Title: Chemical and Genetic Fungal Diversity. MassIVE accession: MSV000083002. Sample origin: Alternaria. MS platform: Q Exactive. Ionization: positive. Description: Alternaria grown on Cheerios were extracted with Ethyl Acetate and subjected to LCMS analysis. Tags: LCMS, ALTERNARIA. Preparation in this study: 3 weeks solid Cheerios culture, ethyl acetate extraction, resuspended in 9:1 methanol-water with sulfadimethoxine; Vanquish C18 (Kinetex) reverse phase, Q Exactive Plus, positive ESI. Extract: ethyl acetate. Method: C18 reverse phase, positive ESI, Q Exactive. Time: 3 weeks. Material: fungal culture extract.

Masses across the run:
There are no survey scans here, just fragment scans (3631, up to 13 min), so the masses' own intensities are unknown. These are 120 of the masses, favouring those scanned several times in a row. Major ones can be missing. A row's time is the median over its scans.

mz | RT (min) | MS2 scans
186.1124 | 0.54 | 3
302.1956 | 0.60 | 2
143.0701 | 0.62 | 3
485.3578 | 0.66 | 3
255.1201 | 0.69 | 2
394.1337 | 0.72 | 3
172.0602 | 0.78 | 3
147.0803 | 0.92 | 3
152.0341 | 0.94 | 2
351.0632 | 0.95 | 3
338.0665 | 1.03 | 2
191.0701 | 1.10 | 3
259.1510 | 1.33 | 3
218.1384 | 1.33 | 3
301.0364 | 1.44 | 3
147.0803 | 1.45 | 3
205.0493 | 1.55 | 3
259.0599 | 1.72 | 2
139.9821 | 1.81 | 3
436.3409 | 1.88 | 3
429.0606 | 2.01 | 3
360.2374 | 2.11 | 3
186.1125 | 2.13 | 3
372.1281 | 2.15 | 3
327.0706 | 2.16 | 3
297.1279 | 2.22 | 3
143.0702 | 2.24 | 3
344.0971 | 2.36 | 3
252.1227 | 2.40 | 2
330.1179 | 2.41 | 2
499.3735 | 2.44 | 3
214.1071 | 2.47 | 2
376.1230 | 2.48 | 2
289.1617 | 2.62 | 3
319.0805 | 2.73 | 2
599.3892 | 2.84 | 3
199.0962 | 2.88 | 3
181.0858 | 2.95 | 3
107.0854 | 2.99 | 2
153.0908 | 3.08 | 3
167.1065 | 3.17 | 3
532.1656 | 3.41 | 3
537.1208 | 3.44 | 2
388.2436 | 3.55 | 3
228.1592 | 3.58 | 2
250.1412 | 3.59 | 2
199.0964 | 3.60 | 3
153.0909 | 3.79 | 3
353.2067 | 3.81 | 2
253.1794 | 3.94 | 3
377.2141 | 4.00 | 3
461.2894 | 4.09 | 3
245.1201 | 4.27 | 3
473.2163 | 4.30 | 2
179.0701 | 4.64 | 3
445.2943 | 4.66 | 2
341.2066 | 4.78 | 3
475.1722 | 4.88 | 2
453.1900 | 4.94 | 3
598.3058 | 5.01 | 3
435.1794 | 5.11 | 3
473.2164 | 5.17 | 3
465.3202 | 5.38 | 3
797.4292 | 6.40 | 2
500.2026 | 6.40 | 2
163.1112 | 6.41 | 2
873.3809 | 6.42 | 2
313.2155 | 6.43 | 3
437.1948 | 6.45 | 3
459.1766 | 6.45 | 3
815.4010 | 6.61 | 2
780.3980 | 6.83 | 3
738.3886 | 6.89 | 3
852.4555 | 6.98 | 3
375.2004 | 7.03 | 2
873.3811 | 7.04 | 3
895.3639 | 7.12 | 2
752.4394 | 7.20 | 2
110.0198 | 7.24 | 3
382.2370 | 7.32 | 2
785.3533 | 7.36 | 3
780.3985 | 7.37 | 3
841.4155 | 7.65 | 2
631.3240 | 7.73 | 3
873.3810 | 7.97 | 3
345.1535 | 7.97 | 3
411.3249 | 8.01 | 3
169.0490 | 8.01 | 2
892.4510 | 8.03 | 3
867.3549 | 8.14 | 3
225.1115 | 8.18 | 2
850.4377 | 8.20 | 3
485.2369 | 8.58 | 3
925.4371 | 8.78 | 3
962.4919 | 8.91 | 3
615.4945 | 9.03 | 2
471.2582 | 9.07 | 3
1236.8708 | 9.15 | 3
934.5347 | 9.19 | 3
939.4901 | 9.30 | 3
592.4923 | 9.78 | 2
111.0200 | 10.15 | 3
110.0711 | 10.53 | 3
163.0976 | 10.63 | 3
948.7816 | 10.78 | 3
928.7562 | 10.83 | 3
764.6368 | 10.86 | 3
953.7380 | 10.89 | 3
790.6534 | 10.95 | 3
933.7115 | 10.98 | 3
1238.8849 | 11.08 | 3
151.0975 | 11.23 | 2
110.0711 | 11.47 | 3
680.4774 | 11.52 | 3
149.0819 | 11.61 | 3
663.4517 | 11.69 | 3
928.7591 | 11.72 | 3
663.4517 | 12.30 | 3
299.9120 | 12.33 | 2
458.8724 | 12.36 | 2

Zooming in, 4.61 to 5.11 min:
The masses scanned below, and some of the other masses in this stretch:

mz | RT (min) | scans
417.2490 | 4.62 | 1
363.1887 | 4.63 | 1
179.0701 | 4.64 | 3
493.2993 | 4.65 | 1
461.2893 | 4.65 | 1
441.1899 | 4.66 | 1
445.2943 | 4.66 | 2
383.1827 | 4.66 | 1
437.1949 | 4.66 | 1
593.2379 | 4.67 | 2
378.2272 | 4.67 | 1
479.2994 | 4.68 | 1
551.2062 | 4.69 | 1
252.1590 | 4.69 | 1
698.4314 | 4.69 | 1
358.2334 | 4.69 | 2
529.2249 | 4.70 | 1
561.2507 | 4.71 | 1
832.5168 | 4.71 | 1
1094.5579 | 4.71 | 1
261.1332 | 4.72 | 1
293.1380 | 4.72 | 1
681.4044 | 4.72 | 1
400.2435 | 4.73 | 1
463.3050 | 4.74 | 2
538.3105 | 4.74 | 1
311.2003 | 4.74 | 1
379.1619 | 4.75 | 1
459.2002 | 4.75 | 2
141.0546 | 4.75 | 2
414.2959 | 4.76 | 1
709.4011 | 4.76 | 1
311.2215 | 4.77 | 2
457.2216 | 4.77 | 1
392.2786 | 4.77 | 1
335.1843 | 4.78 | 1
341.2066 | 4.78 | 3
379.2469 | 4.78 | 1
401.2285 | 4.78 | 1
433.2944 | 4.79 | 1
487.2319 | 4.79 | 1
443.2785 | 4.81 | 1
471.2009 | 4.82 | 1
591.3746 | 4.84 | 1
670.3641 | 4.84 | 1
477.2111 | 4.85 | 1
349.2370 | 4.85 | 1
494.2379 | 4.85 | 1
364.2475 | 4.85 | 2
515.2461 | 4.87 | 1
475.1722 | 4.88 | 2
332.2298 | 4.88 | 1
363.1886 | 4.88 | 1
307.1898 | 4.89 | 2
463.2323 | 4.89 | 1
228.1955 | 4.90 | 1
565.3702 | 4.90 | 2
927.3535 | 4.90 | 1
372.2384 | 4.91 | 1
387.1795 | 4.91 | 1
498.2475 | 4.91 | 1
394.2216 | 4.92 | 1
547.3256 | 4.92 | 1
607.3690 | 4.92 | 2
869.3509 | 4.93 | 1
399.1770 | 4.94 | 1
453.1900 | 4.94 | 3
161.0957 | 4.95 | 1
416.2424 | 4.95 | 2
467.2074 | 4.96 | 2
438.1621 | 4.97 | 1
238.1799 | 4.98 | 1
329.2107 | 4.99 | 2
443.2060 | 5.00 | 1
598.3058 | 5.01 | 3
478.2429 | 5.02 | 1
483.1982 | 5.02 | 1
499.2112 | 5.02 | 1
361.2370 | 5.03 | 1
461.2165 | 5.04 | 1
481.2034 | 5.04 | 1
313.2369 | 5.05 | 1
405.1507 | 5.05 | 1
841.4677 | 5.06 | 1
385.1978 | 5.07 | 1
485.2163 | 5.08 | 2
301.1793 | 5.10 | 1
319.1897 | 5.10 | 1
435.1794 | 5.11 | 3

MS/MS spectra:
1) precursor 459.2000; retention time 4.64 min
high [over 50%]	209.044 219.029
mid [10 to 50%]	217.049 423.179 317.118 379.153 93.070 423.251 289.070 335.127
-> Best ion formula, uncertain: C25H31O8+. Another ion of the same compound would help confirm this. Confidence 0.83.
Peak assignments: 93.070: C7H9+; 209.044: C10H9O5+; 217.049: C12H9O4+; 219.029: C11H7O5+; 289.070: C15H13O6+ (C10H18O2 lost); 379.153: C23H23O5+; 423.179: C25H27O6+ (2 H2O lost)

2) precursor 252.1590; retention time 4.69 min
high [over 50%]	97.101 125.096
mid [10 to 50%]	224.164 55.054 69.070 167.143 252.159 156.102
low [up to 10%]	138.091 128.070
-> The ion is C14H22NO3+. Confidence 0.99.
Peak assignments: 55.054: C4H7+ (C10H15NO3 lost); 69.070: C5H9+ (C9H13NO3 lost); 97.101: C7H13+ (C7H9NO3 lost); 125.096: C8H13O+ (C6H9NO2 lost); 128.070: C6H10NO2+ (C8H12O lost); 138.091: C8H12NO+ (C6H10O2 lost); 156.102: C8H14NO2+ (C6H8O lost); 167.143: C11H19O+ (C3H3NO2 lost); 224.164: C13H22NO2+ (CO lost); 252.159: precursor

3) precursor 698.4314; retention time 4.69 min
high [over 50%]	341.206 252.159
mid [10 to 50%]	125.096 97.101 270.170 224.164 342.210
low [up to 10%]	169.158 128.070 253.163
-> Likely formula C17H28N2O5 ([2M+NH4]+, ion C34H60N5O10+). Another ion of the same compound would help confirm this. Confidence 0.74.
Peak assignments: 97.101: C7H13+; 125.096: C8H13O+; 128.070: C6H10NO2+; 169.158: C11H21O+; 224.164: C13H22NO2+; 252.159: C14H22NO3+; 270.170: C14H24NO4+; 341.206: C17H29N2O5+

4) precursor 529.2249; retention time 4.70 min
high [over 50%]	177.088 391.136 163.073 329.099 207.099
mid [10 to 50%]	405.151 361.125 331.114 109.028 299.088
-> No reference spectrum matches. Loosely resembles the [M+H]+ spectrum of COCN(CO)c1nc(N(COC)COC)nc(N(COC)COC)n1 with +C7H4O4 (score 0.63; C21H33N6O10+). Formula: undetermined. Small ions: 109.028 C6H5O2+.

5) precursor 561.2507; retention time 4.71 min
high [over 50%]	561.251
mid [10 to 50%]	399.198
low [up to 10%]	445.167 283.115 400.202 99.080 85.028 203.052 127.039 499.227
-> Likely formula C24H42O13 ([M+Na]+, ion C24H42NaO13+). Confidence 0.99. Likely class: Saccharolipids.
Ranked candidates for C24H42O13 [M+Na]+: CCC(C)CC(=O)OC1C(CO)OC(OC2(CO)OC(CO)C(O)C2O)C(OC(=O)CC(C)CC)C1O 9%; CCCCCC(=O)OC(C(=O)CCCCC)C1(OC2OC(CO)C(O)C(O)C2O)OC(CO)C(O)C1O 4%; something else 87%
Peak assignments: 85.028: C4H5O2+; 99.080: C6H11O+; 127.039: C6H7O3+; 203.052: C6H12NaO6+; 283.115: C12H20NaO6+; 399.198: C18H32NaO8+ (C6H10O5 lost); 445.167: C18H30NaO11+ (C6H12O2 lost); 561.251: precursor

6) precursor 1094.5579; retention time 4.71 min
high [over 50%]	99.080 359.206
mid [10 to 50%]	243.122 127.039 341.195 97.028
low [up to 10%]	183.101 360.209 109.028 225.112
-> Likely formula C24H42O13 ([2M+NH4]+, ion C48H88NO26+). Confidence 0.91. Likely class: Saccharolipids. Another ion of the same compound would help confirm this.
Peak assignments: 97.028: C5H5O2+; 99.080: C6H11O+; 109.028: C6H5O2+; 127.039: C6H7O3+; 183.101: C10H15O3+; 225.112: C12H17O4+; 243.122: C12H19O5+; 341.195: C18H29O6+; 359.206: C18H31O7+

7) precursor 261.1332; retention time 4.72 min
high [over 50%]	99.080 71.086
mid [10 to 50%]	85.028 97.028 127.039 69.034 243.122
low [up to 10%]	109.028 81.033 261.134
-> The ion is C12H21O6+. Confidence 1.00.
Peak assignments: 69.034: C4H5O+ (C8H16O5 lost); 71.086: C5H11+ (C7H10O6 lost); 81.033: C5H5O+ (C7H16O5 lost); 85.028: C4H5O2+ (C8H16O4 lost); 97.028: C5H5O2+ (C7H16O4 lost); 99.080: C6H11O+ (C6H10O5 lost); 109.028: C6H5O2+; 127.039: C6H7O3+ (C6H14O3 lost); 243.122: C12H19O5+ (H2O lost); 261.134: precursor

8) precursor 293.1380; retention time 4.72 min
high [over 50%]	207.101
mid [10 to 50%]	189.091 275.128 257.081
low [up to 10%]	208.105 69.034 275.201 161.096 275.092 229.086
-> Likely formula C16H20O5 ([M+H]+, ion C16H21O5+). Confidence 0.90.
Peak assignments: 69.034: C4H5O+; 161.096: C11H13O+ (C5H8O4 lost); 189.091: C12H13O2+ (C4H8O3 lost); 207.101: C12H15O3+ (C4H6O2 lost); 275.128: C16H19O4+ (H2O lost)

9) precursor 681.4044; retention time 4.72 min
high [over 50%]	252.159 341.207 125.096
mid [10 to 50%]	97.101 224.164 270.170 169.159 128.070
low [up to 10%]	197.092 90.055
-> Appears at about the same time as scan 3, and the two masses fit one molecule, C17H28N2O5, as [2M+NH4]+ there and [2M+H]+ here. Going by this scan only: Possibly a dimer of the ion at 341.207. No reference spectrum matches. Formula: undetermined. Small ions: 169.159 C11H21O+, 128.070 C6H10NO2+, 125.096 C8H13O+, 97.101 C7H13+, 90.055 C3H8NO2+.

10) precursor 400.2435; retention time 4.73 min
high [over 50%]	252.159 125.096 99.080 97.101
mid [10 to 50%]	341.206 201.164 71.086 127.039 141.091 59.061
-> Best ion formula, uncertain: C19H34N3O6+. Confidence 0.60.
Peak assignments: 59.061: C2H7N2+; 71.086: C5H11+; 97.101: C7H13+; 99.080: C6H11O+; 125.096: C8H13O+; 127.039: C6H7O3+; 141.091: C8H13O2+; 201.164: C15H21+ (C4H13N3O6 lost); 252.159: C14H22NO3+ (C5H12N2O3 lost); 341.206: C17H29N2O5+ (C2H5NO lost)

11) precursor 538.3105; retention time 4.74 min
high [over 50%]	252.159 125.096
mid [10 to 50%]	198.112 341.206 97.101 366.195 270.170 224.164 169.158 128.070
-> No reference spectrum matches. Formula candidates: C27H44N3O8+, score 0.14. Small ions: 169.158 C11H21O+, 128.070 C6H10NO2+, 125.096 C8H13O+, 97.101 C7H13+.

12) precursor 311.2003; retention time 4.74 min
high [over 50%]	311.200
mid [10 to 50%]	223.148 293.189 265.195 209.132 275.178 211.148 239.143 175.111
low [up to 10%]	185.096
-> The ion is C21H27O2+. Confidence 1.00.
Peak assignments: 175.111: C12H15O+ (C9H12O lost); 185.096: C13H13O+ (C8H14O lost); 209.132: C16H17+ (C5H10O2 lost); 211.148: C16H19+ (C5H8O2 lost); 223.148: C17H19+ (C4H8O2 lost); 239.143: C17H19O+ (C4H8O lost); 265.195: C20H25+ (CH2O2 lost); 275.178: C21H23+ (2 H2O lost); 293.189: C21H25O+ (H2O lost); 311.200: precursor

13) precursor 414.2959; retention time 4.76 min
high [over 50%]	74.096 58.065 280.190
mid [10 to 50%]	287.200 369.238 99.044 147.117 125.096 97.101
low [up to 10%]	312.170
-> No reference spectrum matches. Formula candidates: C21H40N3O5+, score 0.39. Mass differences fit C2H7N to 369.238. Small ions: 147.117 C11H15+, 125.096 C8H13O+, 99.044 C5H7O2+, 97.101 C7H13+, 74.096 C4H12N+, 58.065 C3H8N+.

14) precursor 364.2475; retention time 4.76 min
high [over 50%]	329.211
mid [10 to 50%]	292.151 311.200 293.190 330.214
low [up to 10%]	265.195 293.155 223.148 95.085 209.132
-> Likely formula C21H30O4 ([M+NH4]+, ion C21H34NO4+). Confidence 0.97.
Ranked candidates for C21H30O4 [M+NH4]+: CC12CCC(O)CC1=CCC1C2C(=O)CC2(C)C(C(=O)CO)CCC12 14%; CC12CCC=CC1=CCC1C2C(O)CC2(C)C1CCC2(O)C(=O)CO 5%; CC12OCC34C(O)CC5C(CC=C6CC(O)CCC65C)C3(CCC14)O2 5%; something else 76%
Peak assignments: 95.085: C7H11+; 265.195: C20H25+; 293.190: C21H25O+; 311.200: C21H27O2+ (2 H2O + NH3 lost); 329.211: C21H29O3+ (H2O + NH3 lost)

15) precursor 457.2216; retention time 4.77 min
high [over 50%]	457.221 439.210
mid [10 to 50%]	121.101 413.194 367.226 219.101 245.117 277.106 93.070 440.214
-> Best ion formula, uncertain: C26H33O7+. Confidence 0.83.
Peak assignments: 93.070: C7H9+; 121.101: C9H13+; 219.101: C13H15O3+; 245.117: C15H17O3+; 277.106: C15H17O5+ (C11H16O2 lost); 367.226: C24H31O3+ (C2H2O4 lost); 413.194: C24H29O6+ (C2H4O lost); 439.210: C26H31O6+ (H2O lost); 457.221: precursor

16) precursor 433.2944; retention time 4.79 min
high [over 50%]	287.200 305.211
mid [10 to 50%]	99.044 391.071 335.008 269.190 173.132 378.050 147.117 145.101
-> The ion is C26H41O5+. Confidence 0.99.
Peak assignments: 99.044: C5H7O2+; 145.101: C11H13+; 147.117: C11H15+; 173.132: C13H17+; 269.190: C19H25O+ (C7H16O4 lost); 287.200: C19H27O2+ (C7H14O3 lost); 305.211: C19H29O3+ (C7H12O2 lost)

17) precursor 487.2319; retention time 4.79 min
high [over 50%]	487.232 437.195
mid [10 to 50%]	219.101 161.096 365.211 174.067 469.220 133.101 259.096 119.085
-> The ion is C27H35O8+. Confidence 0.93.
Peak assignments: 119.085: C9H11+; 133.101: C10H13+; 161.096: C11H13O+; 174.067: C11H10O2+•; 219.101: C13H15O3+; 259.096: C15H15O4+; 365.211: C24H29O3+ (C3H6O5 lost); 437.195: C26H29O6+; 469.220: C27H33O7+ (H2O lost); 487.232: precursor

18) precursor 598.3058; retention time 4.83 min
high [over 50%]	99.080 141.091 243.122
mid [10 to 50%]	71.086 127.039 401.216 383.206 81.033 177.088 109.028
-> Likely formula C26H44O14 ([M+NH4]+, ion C26H48NO14+). Confidence 0.94.
Peak assignments: 71.086: C5H11+; 81.033: C5H5O+; 99.080: C6H11O+; 109.028: C6H5O2+; 127.039: C6H7O3+; 141.091: C8H13O2+; 243.122: C12H19O5+; 401.216: C20H33O8+ (C6H15NO6 lost)

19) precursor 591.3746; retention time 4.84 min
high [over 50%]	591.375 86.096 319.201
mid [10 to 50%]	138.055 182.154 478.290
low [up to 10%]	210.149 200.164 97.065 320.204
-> Likely formula C31H50N4O7 ([M+H]+, ion C31H51N4O7+). Confidence 0.76.
Peak assignments: 86.096: C5H12N+; 97.065: C6H9O+; 138.055: C7H8NO2+; 182.154: C11H20NO+; 200.164: C11H22NO2+; 210.149: C12H20NO2+; 319.201: C18H27N2O3+; 478.290: C25H40N3O6+ (C6H11NO lost); 591.375: precursor

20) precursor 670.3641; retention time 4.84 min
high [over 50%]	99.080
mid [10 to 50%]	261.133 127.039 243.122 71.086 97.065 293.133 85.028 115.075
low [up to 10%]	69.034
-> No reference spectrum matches. Formula: undetermined. Small ions: 127.039 C6H7O3+, 115.075 C6H11O2+, 99.080 C6H11O+, 97.065 C6H9O+, 85.028 C4H5O2+, 71.086 C5H11+, 69.034 C4H5O+.

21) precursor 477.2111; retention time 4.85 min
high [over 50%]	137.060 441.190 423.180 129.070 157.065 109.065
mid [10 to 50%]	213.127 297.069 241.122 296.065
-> Likely formula C25H32O9 ([M+H]+, ion C25H33O9+). Confidence 0.84.
Peak assignments: 109.065: C7H9O+; 129.070: C10H9+; 137.060: C8H9O2+; 157.065: C11H9O+; 213.127: C15H17O+; 241.122: C16H17O2+; 423.180: C25H27O6+ (3 H2O lost); 441.190: C25H29O7+ (2 H2O lost)

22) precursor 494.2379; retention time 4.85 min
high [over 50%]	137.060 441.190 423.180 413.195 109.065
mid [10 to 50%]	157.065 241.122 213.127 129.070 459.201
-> Appears at about the same time as scan 21, and the two masses fit one molecule, C25H32O9, as [M+H]+ there and [M+NH4]+ here. The ion is then C25H36NO9+.
Peak assignments: 109.065: C7H9O+; 129.070: C10H9+; 137.060: C8H9O2+; 157.065: C11H9O+; 213.127: C15H17O+; 241.122: C16H17O2+; 413.195: C24H29O6+; 423.180: C25H27O6+; 441.190: C25H29O7+ (2 H2O + NH3 lost); 459.201: C25H31O8+ (H2O + NH3 lost)

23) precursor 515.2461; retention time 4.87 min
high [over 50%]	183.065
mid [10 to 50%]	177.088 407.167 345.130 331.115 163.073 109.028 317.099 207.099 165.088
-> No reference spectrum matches. Formula: undetermined. Small ions: 109.028 C6H5O2+.

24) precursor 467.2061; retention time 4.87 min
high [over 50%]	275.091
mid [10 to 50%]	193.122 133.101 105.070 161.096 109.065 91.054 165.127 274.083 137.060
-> Best ion formula, uncertain: C27H31O7+. Confidence 0.77.
Peak assignments: 91.054: C7H7+; 105.070: C8H9+; 109.065: C7H9O+; 133.101: C10H13+; 137.060: C8H9O2+; 161.096: C11H13O+; 165.127: C11H17O+; 193.122: C12H17O2+; 274.083: C15H14O5+•; 275.091: C15H15O5+ (C12H16O2 lost)

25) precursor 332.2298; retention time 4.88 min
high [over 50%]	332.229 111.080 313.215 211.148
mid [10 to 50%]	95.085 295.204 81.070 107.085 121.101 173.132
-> Best ion formula, uncertain: C21H31O3+. What was isolated is the M+1 isotope of that ion. Confidence 0.81.

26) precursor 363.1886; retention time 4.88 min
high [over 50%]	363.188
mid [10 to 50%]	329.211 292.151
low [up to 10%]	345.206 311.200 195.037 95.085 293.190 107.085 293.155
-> The ion is C17H28N2NaO5+. This scan alone may not settle the call.

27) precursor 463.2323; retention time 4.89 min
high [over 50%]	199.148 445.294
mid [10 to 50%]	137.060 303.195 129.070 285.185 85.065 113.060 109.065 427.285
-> The ion is C25H35O8+. Confidence 0.98.
Peak assignments: 85.065: C5H9O+; 109.065: C7H9O+; 113.060: C6H9O2+; 129.070: C10H9+; 137.060: C8H9O2+; 199.148: C15H19+; 285.185: C19H25O2+ (C6H10O6 lost); 303.195: C19H27O3+ (C6H8O5 lost)

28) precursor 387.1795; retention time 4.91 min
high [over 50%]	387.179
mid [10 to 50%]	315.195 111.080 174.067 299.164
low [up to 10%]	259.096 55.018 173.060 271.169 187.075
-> The ion is C22H27O6+. Confidence 1.00.
Peak assignments: 55.018: C3H3O+; 111.080: C7H11O+; 173.060: C11H9O2+; 174.067: C11H10O2+•; 187.075: C12H11O2+; 259.096: C15H15O4+ (C7H12O2 lost); 271.169: C18H23O2+ (C4H4O4 lost); 299.164: C19H23O3+ (C3H4O3 lost); 315.195: C20H27O3+ (C2O3 lost); 387.179: precursor

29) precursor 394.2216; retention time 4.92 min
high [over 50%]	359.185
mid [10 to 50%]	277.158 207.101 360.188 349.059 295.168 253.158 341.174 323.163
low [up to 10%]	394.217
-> Likely formula C21H28O6 ([M+NH4]+, ion C21H32NO6+). Confidence 0.98.
Peak assignments: 207.101: C12H15O3+ (C9H17NO3 lost); 253.158: C18H21O+; 277.158: C20H21O+; 295.168: C20H23O2+; 323.163: C21H23O3+; 341.174: C21H25O4+ (2 H2O + NH3 lost); 359.185: C21H27O5+ (H2O + NH3 lost)

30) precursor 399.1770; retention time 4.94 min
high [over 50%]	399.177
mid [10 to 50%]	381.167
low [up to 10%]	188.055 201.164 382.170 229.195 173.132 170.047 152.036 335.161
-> Comes out with scan 29, and the two masses fit one molecule, C21H28O6, as [M+NH4]+ there and [M+Na]+ here. The ion is then C21H28NaO6+.
Peak assignments: 173.132: C13H17+; 201.164: C15H21+ (C6H7NaO6 lost); 229.195: C17H25+ (C4H3NaO6 lost); 335.161: C20H24NaO3+ (CH2O2 + H2O lost); 381.167: C21H26NaO5+ (H2O lost); 399.177: precursor

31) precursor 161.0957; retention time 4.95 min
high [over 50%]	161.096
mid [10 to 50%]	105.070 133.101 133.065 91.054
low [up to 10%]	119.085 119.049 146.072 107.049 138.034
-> The ion is C11H13O+. Confidence 1.00.
Peak assignments: 91.054: C7H7+ (C4H6O lost); 105.070: C8H9+ (C3H4O lost); 107.049: C7H7O+ (C4H6 lost); 119.049: C8H7O+ (C3H6 lost); 119.085: C9H11+ (C2H2O lost); 133.065: C9H9O+ (C2H4 lost); 133.101: C10H13+ (CO lost); 146.072: C10H10O+•; 161.096: precursor

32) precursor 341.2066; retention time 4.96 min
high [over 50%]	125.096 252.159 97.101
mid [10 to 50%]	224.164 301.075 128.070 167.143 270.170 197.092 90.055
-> Best ion formula, uncertain: C17H29N2O5+. Confidence 0.81.
Peak assignments: 90.055: C3H8NO2+; 97.101: C7H13+; 125.096: C8H13O+; 128.070: C6H10NO2+; 167.143: C11H19O+ (C6H10N2O4 lost); 197.092: C9H13N2O3+ (C8H16O2 lost); 224.164: C13H22NO2+ (C4H7NO3 lost); 252.159: C14H22NO3+ (C3H7NO2 lost); 270.170: C14H24NO4+ (C3H5NO lost)

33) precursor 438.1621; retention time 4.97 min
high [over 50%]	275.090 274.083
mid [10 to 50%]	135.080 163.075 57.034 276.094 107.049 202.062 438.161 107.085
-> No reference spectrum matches. Formula: undetermined. Small ions: 135.080 C9H11O+, 107.085 C8H11+, 107.049 C7H7O+, 57.034 C3H5O+.

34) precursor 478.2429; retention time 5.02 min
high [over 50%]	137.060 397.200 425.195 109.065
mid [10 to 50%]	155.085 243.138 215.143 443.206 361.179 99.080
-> Likely formula C25H32O8 ([M+NH4]+, ion C25H36NO8+). Confidence 0.91.
Peak assignments: 99.080: C6H11O+; 109.065: C7H9O+; 137.060: C8H9O2+; 155.085: C12H11+; 215.143: C15H19O+; 243.138: C16H19O2+; 361.179: C24H25O3+; 397.200: C24H29O5+; 425.195: C25H29O6+ (2 H2O + NH3 lost); 443.206: C25H31O7+ (H2O + NH3 lost)

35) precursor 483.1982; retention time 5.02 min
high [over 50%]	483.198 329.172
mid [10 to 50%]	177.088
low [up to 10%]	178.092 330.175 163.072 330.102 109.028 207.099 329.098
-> Appears at about the same time as scan 34, and together they fit one molecule, C25H32O8, as [M+NH4]+ there and [M+Na]+ here. The ion is then C25H32NaO8+.
Peak assignments: 109.028: C6H5O2+; 163.072: C8H12NaO2+; 177.088: C9H14NaO2+; 207.099: C10H16NaO3+; 329.098: C16H18NaO6+ (C9H14O2 lost); 329.172: C18H26NaO4+ (C7H6O4 lost); 483.198: precursor

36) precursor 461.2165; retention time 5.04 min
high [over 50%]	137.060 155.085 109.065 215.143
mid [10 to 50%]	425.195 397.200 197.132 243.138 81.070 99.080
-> Elutes with scan 34, and the two masses fit one molecule, C25H32O8, as [M+NH4]+ there and [M+H]+ here. That would make the ion C25H33O8+.
Peak assignments: 81.070: C6H9+; 99.080: C6H11O+; 109.065: C7H9O+; 137.060: C8H9O2+; 155.085: C12H11+; 197.132: C15H17+; 215.143: C15H19O+; 243.138: C16H19O2+; 397.200: C24H29O5+ (CH2O2 + H2O lost); 425.195: C25H29O6+ (2 H2O lost)

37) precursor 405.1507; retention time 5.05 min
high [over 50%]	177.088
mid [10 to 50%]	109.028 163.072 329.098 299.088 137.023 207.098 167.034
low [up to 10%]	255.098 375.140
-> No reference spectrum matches. Formula candidates: C19H26NaO8+, score 0.16. Small ions: 109.028 C6H5O2+.

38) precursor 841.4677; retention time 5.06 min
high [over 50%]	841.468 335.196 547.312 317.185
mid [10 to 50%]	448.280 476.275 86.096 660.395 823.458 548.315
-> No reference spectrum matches. Formula: undetermined. Mass differences fit H2O to 823.458. Small ions: 86.096 C5H12N+. Commonly read as 86.096 (leucine or isoleucine immonium), though other structures fit.

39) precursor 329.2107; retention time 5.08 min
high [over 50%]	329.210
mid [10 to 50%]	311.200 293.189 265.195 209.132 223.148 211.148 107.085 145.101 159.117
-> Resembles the [M+H-H2O]+ spectrum of 5,9-dimethyltetracyclo[11.2.1.0,.0,]hexadecane-5,14-dicarboxylic acid (CC1(C(=O)O)CCCC2(C)C3CCC4CC3(CCC12)CC4C(=O)O, m/z 317.2111); the precursor differs by +C. That gives C21H29O3+. The scaffold is a hypothesis.
Peak assignments: 107.085: C8H11+; 145.101: C11H13+ (C10H16O3 lost); 159.117: C12H15+ (C9H14O3 lost); 209.132: C16H17+ (C5H12O3 lost); 211.148: C16H19+ (C5H10O3 lost); 223.148: C17H19+ (C4H10O3 lost); 265.195: C20H25+ (CH2O2 + H2O lost); 293.189: C21H25O+ (2 H2O lost); 311.200: C21H27O2+ (H2O lost); 329.210: precursor

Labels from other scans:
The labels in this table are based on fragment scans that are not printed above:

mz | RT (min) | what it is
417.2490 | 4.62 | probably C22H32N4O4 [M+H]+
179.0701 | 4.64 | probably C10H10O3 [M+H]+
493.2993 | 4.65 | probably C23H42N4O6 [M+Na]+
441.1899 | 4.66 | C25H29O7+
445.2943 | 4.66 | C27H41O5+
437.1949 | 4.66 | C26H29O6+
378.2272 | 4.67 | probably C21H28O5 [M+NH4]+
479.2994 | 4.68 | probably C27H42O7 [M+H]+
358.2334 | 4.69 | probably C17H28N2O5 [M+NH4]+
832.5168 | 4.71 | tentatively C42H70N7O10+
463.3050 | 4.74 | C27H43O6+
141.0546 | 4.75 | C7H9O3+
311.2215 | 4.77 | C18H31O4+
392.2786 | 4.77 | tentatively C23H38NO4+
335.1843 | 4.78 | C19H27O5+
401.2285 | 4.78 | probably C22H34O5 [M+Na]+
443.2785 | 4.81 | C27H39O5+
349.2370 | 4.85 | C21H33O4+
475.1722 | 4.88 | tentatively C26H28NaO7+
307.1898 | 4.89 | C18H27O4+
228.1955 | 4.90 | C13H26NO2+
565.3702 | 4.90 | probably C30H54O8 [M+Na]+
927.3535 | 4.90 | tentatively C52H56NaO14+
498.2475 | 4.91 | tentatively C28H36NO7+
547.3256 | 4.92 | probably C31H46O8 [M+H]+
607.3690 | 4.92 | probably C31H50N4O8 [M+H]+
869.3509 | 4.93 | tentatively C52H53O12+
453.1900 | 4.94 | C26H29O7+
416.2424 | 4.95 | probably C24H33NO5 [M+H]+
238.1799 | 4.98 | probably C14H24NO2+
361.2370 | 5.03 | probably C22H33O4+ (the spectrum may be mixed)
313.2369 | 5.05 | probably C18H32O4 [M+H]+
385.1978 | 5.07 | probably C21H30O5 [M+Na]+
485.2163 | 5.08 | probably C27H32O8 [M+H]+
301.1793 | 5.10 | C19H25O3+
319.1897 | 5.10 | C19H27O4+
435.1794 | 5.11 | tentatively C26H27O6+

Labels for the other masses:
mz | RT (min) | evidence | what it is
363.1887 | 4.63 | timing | probably [M+Na]+ of the molecule that gives 358.2334 (C17H28N2O5)
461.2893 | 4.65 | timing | probably [M+H-H2O]+ of the molecule that gives 479.2994 (C27H42O7)
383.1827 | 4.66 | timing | probably [M+Na]+ of the molecule that gives 378.2272 (C21H28O5)
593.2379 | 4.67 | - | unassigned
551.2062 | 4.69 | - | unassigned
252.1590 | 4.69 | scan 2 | C14H22NO3+
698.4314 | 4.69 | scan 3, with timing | probably [2M+NH4]+ of the molecule that gives 358.2334 (C17H28N2O5)
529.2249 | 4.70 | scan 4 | unassigned
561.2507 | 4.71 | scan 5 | probably C24H42O13 [M+Na]+
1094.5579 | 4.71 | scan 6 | probably C24H42O13 [2M+NH4]+
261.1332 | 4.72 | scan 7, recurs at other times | C12H21O6+ (perhaps background, or a peak's tail)
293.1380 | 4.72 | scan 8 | probably C16H20O5 [M+H]+
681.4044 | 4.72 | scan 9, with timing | probably [2M+H]+ of the molecule that gives 358.2334 (C17H28N2O5)
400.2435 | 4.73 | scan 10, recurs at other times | tentatively C19H34N3O6+ (perhaps background, or a peak's tail)
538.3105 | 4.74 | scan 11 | unassigned
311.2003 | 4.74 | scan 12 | C21H27O2+
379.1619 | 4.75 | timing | probably [M+K]+ of the molecule that gives 358.2334 (C17H28N2O5)
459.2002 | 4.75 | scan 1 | tentatively C25H31O8+
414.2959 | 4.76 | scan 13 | unassigned
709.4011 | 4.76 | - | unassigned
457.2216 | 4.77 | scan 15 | tentatively C26H33O7+
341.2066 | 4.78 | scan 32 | tentatively C17H29N2O5+
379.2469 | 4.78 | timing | probably [M+H]+ of the molecule that gives 401.2285 (C22H34O5)
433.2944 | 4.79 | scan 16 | C26H41O5+
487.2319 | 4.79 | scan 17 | C27H35O8+
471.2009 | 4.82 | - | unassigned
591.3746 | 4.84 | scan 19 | probably C31H50N4O7 [M+H]+
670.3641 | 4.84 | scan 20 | unassigned
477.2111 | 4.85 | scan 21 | probably C25H32O9 [M+H]+
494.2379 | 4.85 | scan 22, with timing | probably [M+NH4]+ of the molecule that gives 477.2111 (C25H32O9)
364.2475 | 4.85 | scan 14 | probably C21H30O4 [M+NH4]+
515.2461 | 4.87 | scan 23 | unassigned
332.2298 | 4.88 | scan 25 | perhaps an isotope peak of C21H31O3+
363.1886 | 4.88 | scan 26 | probably C17H28N2NaO5+
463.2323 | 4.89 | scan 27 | C25H35O8+
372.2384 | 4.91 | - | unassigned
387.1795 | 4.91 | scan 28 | C22H27O6+
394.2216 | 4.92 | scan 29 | probably C21H28O6 [M+NH4]+
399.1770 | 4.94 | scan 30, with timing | probably [M+Na]+ of the molecule that gives 394.2216 (C21H28O6)
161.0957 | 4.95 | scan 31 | C11H13O+
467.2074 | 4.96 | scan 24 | tentatively C27H31O7+
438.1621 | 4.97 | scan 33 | unassigned
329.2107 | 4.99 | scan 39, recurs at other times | C21H29O3+ (perhaps background, or a peak's tail)
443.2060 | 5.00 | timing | probably [M+H-H2O]+ of the molecule that gives 478.2429 (C25H32O8)
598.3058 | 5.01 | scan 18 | probably C26H44O14 [M+NH4]+
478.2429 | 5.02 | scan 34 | probably C25H32O8 [M+NH4]+
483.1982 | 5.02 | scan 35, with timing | probably [M+Na]+ of the molecule that gives 478.2429 (C25H32O8)
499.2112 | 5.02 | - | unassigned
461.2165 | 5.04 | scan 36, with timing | probably [M+H]+ of the molecule that gives 478.2429 (C25H32O8)
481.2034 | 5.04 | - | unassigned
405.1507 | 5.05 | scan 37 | unassigned
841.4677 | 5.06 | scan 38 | unassigned

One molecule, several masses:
- At 4.67 min, 2 masses probably come from one molecule, C21H28O5: 378.2272 [M+NH4]+ and 383.1827 [M+Na]+.
- At 4.68 min, 2 masses probably come from one molecule, C27H42O7: 479.2994 [M+H]+ and 461.2893 [M+H-H2O]+.
- At 4.69 min, 5 masses probably come from one molecule, C17H28N2O5: 358.2334 [M+NH4]+, 363.1887 [M+Na]+, 379.1619 [M+K]+, 681.4044 [2M+H]+ and 698.4314 [2M+NH4]+.
- At 4.78 min, 2 masses probably come from one molecule, C22H34O5: 401.2285 [M+Na]+ and 379.2469 [M+H]+.
- At 4.85 min, 2 masses probably come from one molecule, C25H32O9: 477.2111 [M+H]+ and 494.2379 [M+NH4]+.
- At 4.92 min, 2 masses probably come from one molecule, C21H28O6: 394.2216 [M+NH4]+ and 399.1770 [M+Na]+.
- At 5.02 min, 4 masses probably come from one molecule, C25H32O8: 478.2429 [M+NH4]+, 461.2165 [M+H]+, 483.1982 [M+Na]+ and 443.2060 [M+H-H2O]+.